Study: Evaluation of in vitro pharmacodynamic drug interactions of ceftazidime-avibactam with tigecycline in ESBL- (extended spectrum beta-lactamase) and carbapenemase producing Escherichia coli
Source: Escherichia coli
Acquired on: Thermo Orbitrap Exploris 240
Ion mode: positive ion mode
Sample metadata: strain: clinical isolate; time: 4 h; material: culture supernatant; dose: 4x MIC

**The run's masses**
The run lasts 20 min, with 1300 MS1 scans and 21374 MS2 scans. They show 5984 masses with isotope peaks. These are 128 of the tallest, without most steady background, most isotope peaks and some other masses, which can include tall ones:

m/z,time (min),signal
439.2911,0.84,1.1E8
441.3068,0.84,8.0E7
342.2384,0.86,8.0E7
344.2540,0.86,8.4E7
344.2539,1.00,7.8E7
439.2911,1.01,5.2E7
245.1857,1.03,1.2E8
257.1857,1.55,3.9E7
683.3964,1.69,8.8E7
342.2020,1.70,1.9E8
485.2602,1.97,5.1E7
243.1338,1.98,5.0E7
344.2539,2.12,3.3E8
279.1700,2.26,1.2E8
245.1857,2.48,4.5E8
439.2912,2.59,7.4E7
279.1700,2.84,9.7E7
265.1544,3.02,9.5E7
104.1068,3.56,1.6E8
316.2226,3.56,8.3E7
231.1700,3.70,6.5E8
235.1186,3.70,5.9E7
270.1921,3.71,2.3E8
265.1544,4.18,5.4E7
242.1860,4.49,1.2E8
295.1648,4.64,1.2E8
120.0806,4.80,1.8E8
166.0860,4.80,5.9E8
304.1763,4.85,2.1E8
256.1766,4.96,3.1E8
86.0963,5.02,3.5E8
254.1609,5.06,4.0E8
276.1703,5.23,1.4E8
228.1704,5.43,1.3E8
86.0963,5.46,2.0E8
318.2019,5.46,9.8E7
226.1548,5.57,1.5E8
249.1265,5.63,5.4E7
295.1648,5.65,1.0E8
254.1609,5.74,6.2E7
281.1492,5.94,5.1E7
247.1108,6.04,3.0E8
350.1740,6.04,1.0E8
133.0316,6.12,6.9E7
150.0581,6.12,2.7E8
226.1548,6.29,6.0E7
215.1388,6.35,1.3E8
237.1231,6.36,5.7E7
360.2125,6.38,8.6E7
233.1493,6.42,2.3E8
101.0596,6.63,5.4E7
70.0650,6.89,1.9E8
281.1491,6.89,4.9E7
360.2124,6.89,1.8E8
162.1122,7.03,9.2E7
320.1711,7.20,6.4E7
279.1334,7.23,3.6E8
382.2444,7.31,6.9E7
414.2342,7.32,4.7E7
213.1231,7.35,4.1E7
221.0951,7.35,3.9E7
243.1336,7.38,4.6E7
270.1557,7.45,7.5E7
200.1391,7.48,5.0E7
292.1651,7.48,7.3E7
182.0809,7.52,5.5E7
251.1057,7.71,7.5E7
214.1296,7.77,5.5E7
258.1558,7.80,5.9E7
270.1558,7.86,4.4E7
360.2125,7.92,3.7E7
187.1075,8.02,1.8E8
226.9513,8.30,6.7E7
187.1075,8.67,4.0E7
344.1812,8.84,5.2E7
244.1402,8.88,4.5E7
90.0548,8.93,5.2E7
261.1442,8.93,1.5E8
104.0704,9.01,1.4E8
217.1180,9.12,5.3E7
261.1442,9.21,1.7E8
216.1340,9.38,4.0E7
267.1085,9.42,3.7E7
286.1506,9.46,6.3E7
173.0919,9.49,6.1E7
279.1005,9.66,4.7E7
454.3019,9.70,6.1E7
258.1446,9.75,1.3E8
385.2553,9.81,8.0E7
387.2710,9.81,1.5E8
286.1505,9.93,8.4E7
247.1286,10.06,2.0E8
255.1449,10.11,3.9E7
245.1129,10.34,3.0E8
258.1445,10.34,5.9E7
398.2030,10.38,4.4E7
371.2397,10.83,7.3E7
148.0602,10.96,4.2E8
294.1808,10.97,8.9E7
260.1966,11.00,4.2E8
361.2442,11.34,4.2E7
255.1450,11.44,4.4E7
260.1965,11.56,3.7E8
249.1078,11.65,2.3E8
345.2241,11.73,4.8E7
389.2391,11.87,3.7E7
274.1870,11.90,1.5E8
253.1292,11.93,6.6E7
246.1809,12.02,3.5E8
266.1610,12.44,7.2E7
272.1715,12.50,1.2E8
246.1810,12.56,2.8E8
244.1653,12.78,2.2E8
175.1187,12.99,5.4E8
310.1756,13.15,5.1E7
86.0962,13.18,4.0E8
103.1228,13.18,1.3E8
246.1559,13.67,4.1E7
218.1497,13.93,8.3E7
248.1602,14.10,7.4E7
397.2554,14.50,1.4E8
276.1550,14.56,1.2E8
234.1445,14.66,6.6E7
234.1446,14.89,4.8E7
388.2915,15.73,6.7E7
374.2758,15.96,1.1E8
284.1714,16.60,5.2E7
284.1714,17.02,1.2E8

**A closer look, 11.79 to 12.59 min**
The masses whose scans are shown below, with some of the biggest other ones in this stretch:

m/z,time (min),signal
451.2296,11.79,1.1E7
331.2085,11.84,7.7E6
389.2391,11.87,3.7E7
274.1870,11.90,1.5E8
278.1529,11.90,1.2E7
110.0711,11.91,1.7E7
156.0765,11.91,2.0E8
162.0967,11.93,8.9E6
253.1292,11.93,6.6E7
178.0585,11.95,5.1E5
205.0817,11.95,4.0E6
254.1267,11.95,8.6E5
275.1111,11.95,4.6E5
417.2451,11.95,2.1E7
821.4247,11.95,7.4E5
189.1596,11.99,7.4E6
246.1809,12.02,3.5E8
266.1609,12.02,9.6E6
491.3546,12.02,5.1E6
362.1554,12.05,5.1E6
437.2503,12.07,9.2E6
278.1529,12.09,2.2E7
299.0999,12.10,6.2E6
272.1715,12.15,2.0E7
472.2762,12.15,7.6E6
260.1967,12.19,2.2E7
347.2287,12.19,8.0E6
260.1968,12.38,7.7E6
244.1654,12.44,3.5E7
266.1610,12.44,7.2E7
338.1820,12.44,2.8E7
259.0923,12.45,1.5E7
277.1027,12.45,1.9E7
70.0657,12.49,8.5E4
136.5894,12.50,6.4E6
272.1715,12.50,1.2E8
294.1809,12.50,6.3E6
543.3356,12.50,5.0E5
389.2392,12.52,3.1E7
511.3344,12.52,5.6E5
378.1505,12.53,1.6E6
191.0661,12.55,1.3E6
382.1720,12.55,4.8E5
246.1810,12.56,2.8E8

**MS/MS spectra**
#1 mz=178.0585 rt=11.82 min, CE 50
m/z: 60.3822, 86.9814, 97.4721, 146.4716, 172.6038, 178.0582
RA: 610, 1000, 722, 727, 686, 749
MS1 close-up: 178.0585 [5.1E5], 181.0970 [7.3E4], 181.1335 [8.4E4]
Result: Best ion formula, uncertain: C6H9N3NaO2+. This ion alone may not settle the call. Much of the strong signal is not assigned to this ion.

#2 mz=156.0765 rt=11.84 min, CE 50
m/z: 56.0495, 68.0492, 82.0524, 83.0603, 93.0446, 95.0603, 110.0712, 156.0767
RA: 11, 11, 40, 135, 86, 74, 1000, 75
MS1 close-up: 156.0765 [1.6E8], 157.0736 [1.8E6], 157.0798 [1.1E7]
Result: [M+H]+ of histidine (C6H9N3O2); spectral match. NC(Cc1cnc[nH]1)C(=O)O.
Annotated peaks:
56.0495 C3H6N+
68.0492 C4H6N+ loss of C2H4N2O2
83.0603 C4H7N2+ from *Cc1cnc[nH]1
93.0446 C5H5N2+ loss of CH5NO2
95.0603 C5H7N2+ loss of CH3NO2
110.0712 C5H8N3+ histidine immonium
156.0767 C6H10N3O2+ precursor

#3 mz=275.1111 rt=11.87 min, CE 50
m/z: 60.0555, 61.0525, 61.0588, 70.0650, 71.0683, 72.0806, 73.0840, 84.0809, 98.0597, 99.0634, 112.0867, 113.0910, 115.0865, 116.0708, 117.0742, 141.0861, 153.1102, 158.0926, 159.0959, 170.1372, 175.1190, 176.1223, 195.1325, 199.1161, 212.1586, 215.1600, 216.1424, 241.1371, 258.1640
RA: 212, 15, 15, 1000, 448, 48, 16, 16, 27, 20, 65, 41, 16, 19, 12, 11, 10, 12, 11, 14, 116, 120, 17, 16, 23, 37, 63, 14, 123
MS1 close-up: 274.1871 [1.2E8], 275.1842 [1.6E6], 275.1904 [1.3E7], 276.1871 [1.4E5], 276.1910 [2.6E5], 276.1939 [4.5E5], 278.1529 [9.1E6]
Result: [M+Na]+ of C11H16N4O3; probably Pro-His, O=C(O)C(Cc1cnc[nH]1)NC(=O)C1CCCN1 or a near isomer. (p = 0.73) Class: Carboxylic acids and derivatives. This ion alone may not settle the call. The spectrum may be mixed.
Annotated peaks:
70.0650 C4H8N+
72.0806 C4H10N+
112.0867 C5H10N3+

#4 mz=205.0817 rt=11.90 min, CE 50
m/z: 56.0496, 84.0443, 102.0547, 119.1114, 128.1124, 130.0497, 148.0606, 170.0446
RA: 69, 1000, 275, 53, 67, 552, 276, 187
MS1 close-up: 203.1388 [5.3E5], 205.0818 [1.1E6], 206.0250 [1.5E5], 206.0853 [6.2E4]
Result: Tentatively glycyl-glutamate, NCC(=O)NC(CCC(=O)O)C(=O)O or a related isomer (C7H12N2O5, [M+H]+). (p = 0.69).
Annotated peaks:
56.0496 C3H6N+
84.0443 C4H6NO+
102.0547 C4H8NO2+
130.0497 C5H8NO3+ loss of C2H5NO2
148.0606 C5H10NO4+ loss of C2H3NO
170.0446 C7H8NO4+ loss of H2O + NH3

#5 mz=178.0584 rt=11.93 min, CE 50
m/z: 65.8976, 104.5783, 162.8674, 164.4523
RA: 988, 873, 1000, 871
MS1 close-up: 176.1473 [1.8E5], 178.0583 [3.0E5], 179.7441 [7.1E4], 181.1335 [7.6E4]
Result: Comes out with scan 2, and together they fit one molecule, C6H9N3O2, as [M+H]+ there and [M+Na]+ here. The ion is then C6H9N3NaO2+.

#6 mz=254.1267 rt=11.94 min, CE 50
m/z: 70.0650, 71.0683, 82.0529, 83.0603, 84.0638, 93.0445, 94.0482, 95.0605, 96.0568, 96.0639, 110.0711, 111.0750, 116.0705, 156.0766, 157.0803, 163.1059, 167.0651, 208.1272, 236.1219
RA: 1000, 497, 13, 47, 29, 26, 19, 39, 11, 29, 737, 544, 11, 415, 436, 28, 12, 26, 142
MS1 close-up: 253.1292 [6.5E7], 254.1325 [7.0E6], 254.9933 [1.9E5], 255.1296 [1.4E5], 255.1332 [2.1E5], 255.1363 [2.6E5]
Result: Low-mass fragments fit 110.0711 C5H8N3+, 70.0650 C4H8N+. Possible markers: 110.0711 (histidine immonium), 70.0650 (proline immonium). Formula: undetermined. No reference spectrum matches. The spectrum may be mixed.

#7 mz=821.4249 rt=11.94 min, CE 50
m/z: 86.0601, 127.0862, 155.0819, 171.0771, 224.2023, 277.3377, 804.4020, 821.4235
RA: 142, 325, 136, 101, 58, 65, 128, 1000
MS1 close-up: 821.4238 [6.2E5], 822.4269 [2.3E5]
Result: Low-mass fragments fit 127.0862 C6H11N2O+, 86.0601 C4H8NO+. Formula: undetermined. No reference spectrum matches.

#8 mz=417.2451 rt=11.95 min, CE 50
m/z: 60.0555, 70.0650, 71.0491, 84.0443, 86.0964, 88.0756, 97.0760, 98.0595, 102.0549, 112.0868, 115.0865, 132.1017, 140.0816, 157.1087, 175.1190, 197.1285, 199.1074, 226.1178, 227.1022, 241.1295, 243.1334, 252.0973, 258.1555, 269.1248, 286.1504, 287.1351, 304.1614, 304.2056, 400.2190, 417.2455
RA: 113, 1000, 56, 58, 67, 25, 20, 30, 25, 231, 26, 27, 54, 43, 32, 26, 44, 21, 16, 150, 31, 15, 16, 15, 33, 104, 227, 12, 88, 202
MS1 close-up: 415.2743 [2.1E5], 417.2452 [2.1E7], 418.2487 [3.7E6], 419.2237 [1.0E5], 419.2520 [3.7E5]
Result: Tentatively Arg-Glu-Ile, CCC(C)C(NC(=O)C(CCC(=O)O)NC(=O)C(N)CCCN=C(N)N)C(=O)O or a related isomer (C17H32N6O6, [M+H]+). (p = 0.52).
Annotated peaks:
70.0650 C4H8N+
71.0491 C4H7O+
84.0443 C4H6NO+
86.0964 C5H12N+
112.0868 C5H10N3+
140.0816 C6H10N3O+
157.1087 C6H13N4O+
199.1074 C9H15N2O3+
241.1295 C10H17N4O3+
287.1351 C11H19N4O5+
304.1614 C11H22N5O5+
400.2190 C17H30N5O6+ loss of NH3
417.2455 C17H33N6O6+ precursor
Candidates for C17H32N6O6 [M+H]+, with the chance of each:
Arg-Glu-Ile, CCC(C)C(NC(=O)C(CCC(=O)O)NC(=O)C(N)CCCN=C(N)N)C(=O)O (0.18)
Arg-Glu-Leu, CC(C)CC(NC(=O)C(CCC(=O)O)NC(=O)C(N)CCCN=C(N)N)C(=O)O (0.11)
none of these (0.71)

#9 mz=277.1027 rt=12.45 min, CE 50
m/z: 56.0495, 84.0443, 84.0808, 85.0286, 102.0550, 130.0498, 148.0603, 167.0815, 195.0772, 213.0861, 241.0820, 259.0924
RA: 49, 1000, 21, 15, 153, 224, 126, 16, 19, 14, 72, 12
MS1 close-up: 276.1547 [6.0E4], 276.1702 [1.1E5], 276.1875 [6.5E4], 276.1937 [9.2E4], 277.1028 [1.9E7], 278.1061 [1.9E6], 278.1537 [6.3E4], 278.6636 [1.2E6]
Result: Ion C10H17N2O7+, likely [M+H]+ of C10H16N2O7; structure open. (p = 0.93).
Annotated peaks:
56.0495 C3H6N+
84.0443 C4H6NO+
102.0550 C4H8NO2+
130.0498 C5H8NO3+
148.0603 C5H10NO4+
241.0820 C10H13N2O5+ loss of 2 H2O
Candidates for C10H16N2O7 [M+H]+, with the chance of each:
Glu-glu, NC(CCC(=O)O)C(=O)NC(CCC(=O)O)C(=O)O (0.19)
.gamma.-Glutamyl-L-glutamic Acid, NC(CCC(=O)NC(CCC(=O)O)C(=O)O)C(=O)O (0.04)
none of these (0.77)

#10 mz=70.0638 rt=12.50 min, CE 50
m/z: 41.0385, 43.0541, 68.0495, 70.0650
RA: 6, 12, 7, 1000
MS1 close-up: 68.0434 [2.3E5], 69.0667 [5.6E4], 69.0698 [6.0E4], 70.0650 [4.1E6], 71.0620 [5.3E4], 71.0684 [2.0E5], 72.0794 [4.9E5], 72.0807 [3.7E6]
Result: Best ion formula, uncertain: C4H8N+. (p = 0.88).
Annotated peaks:
41.0385 C3H5+ loss of CH3N
43.0541 C3H7+ loss of HCN
70.0650 C4H8N+ precursor

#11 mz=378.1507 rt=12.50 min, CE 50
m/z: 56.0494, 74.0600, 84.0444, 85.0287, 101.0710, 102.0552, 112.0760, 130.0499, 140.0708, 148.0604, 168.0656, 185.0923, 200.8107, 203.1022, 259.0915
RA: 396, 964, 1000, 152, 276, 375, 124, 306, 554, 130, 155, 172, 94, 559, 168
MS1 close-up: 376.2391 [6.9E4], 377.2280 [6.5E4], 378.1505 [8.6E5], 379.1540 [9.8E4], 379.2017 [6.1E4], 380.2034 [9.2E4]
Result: Tentatively Thr-Glu-Glu, CC(O)C(N)C(=O)NC(CCC(=O)O)C(=O)NC(CCC(=O)O)C(=O)O or a related isomer (C14H23N3O9, [M+H]+). (p = 0.52).
Annotated peaks:
56.0494 C3H6N+
74.0600 C3H8NO+
84.0444 C4H6NO+
85.0287 C4H5O2+
101.0710 C4H9N2O+
102.0552 C4H8NO2+
112.0760 C6H10NO+
130.0499 C5H8NO3+
140.0708 C7H10NO2+
148.0604 C5H10NO4+
168.0656 C8H10NO3+
185.0923 C8H13N2O3+
203.1022 C8H15N2O4+
259.0915 C10H15N2O6+

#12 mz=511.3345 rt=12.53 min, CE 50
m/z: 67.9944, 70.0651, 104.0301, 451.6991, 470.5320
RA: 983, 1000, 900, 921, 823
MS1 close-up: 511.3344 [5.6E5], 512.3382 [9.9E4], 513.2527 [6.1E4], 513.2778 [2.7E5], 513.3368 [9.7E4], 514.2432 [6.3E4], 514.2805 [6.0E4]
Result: Composition C23H43N8O5+; not identified further. This ion alone may not settle the call. Much of the strong signal is not assigned to this ion.

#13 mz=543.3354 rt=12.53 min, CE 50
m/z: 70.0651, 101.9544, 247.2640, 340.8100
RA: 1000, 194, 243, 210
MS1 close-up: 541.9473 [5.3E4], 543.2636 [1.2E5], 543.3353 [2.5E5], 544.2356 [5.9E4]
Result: Ion C22H43N10O6+, likely [2M+H]+ of C11H21N5O3; structure open. (p = 0.89). Class: Carboxylic acids and derivatives. This ion alone may not settle the call.
Annotated peaks:
70.0651 C4H8N+

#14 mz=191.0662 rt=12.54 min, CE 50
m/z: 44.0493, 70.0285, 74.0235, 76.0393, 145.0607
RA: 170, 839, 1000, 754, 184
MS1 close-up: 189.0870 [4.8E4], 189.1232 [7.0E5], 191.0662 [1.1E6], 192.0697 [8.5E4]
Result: [M+H]+ of C6H10N2O5; best candidate, uncertain: H-ASP(GLY-OH)-OH, NC(CC(=O)NCC(=O)O)C(=O)O. (p = 0.58).
Annotated peaks:
44.0493 C2H6N+
70.0285 C3H4NO+
74.0235 C2H4NO2+
76.0393 C2H6NO2+
145.0607 C5H9N2O3+ loss of CH2O2
Candidates for C6H10N2O5 [M+H]+, with the chance of each:
H-ASP(GLY-OH)-OH, NC(CC(=O)NCC(=O)O)C(=O)O (0.58)
NC(CC(=O)O)C(=O)NCC(=O)O (0.08)
none of these (0.34)

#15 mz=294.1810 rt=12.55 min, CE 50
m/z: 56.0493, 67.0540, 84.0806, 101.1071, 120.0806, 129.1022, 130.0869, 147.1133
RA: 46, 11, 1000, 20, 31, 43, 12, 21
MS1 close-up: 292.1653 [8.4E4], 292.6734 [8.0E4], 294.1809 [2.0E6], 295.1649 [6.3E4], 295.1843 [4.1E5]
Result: Tentatively Lysylphenylalanine, NCCCCC(N)C(=O)NC(Cc1ccccc1)C(=O)O or a related isomer (C15H23N3O3, [M+H]+). (p = 0.53). Class: Carboxylic acids and derivatives.
Annotated peaks:
56.0493 C3H6N+
84.0806 C5H10N+
129.1022 C6H13N2O+
Candidates for C15H23N3O3 [M+H]+, with the chance of each:
Lysylphenylalanine, NCCCCC(N)C(=O)NC(Cc1ccccc1)C(=O)O (0.35)
phenylalanyllysine, NCCCCC(NC(=O)C(N)Cc1ccccc1)C(=O)O (0.06)
none of these (0.59)

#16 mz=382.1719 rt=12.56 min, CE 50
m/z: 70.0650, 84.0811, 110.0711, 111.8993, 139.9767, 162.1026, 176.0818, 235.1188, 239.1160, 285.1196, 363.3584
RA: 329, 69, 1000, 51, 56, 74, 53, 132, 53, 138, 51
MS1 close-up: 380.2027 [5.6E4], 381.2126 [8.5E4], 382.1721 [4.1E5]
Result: Tentatively O=C(O)CCC(NC(=O)C(Cc1cnc[nH]1)NC(=O)C1CCCN1)C(=O)O or a related isomer (C16H23N5O6, [M+H]+). (p = 0.65).
Annotated peaks:
70.0650 C4H8N+
84.0811 C5H10N+
110.0711 C5H8N3+
162.1026 C9H12N3+
176.0818 C9H10N3O+
235.1188 C11H15N4O2+
285.1196 C11H17N4O5+ loss of C5H7NO

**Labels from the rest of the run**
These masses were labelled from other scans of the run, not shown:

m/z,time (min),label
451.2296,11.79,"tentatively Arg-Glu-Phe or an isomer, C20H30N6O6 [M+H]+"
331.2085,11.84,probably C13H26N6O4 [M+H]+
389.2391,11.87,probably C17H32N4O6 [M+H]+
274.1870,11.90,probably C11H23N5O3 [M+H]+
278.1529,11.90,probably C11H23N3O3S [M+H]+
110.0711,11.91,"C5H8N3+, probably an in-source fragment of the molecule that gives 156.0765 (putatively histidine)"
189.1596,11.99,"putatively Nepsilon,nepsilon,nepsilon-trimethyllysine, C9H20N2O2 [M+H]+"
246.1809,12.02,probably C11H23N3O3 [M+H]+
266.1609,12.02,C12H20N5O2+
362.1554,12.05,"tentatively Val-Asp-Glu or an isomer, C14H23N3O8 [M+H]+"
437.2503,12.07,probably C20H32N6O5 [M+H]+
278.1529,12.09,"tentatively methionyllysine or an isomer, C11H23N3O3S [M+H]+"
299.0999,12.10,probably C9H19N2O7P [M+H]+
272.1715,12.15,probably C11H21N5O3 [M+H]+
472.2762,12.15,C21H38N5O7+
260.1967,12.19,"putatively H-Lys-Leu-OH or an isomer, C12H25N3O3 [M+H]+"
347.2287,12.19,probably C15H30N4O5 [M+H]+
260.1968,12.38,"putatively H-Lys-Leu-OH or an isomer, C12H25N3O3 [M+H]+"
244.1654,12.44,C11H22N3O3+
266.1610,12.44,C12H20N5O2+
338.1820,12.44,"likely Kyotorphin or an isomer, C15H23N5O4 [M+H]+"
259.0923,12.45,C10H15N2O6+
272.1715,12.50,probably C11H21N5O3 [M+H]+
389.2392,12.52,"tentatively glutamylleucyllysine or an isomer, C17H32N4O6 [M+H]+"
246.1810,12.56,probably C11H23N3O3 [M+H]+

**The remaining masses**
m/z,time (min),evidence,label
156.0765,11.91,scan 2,"putatively histidine, C6H9N3O2 [M+H]+"
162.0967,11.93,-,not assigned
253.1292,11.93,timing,probably [M+H]+ of the molecule that gives 275.1111 (likely Pro-His or an isomer)
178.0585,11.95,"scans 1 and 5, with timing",probably [M+Na]+ of the molecule that gives 156.0765 (putatively histidine)
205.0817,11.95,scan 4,"tentatively glycyl-glutamate or an isomer, C7H12N2O5 [M+H]+"
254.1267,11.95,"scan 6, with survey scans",probably an isotope peak of 253.1292
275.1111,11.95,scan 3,"likely Pro-His or an isomer, C11H16N4O3 [M+Na]+ (the spectrum may be mixed)"
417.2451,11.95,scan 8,"tentatively Arg-Glu-Ile or an isomer, C17H32N6O6 [M+H]+"
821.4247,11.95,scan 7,not assigned
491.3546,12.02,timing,probably [2M+H]+ of the molecule that gives 246.1809 (C11H23N3O3)
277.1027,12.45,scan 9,probably C10H16N2O7 [M+H]+
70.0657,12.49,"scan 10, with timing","C4H8N+, probably an in-source fragment of the molecule that gives 382.1720 (C16H23N5O6)"
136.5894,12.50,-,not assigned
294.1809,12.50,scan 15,"tentatively Lysylphenylalanine or an isomer, C15H23N3O3 [M+H]+"
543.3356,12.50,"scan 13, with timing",probably [2M+H]+ of the molecule that gives 272.1715 (C11H21N5O3)
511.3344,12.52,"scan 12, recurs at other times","probably C23H43N8O5+ (the spectrum may be mixed) (perhaps background, or a peak's tail)"
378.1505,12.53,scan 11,"tentatively Thr-Glu-Glu or an isomer, C14H23N3O9 [M+H]+"
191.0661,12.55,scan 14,"tentatively H-ASP(GLY-OH)-OH, C6H10N2O5 [M+H]+"
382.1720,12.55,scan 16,"tentatively O=C(O)CCC(NC(=O)C(Cc1cnc[nH]1)NC(=O)C1CCCN1)C(=O)O or an isomer, C16H23N5O6 [M+H]+"

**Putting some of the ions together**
- At 11.91 min, 3 masses probably come from one molecule, putatively histidine (C6H9N3O2): 156.0765 [M+H]+, 178.0585 [M+Na]+ and 110.0711 fragment.
- At 11.95 min, 2 masses probably come from one molecule, likely Pro-His or an isomer (C11H16N4O3): 275.1111 [M+Na]+ and 253.1292 [M+H]+.
- At 12.02 min, 2 masses probably come from one molecule, C11H23N3O3: 246.1809 [M+H]+ and 491.3546 [2M+H]+.
- At 12.50 min, 2 masses probably come from one molecule, C11H21N5O3: 272.1715 [M+H]+ and 543.3356 [2M+H]+.
- At 12.55 min, 2 masses probably come from one molecule, tentatively O=C(O)CCC(NC(=O)C(Cc1cnc[nH]1)NC(=O)C1CCCN1)C(=O)O or an isomer (C16H23N5O6): 382.1720 [M+H]+ and 70.0657 fragment.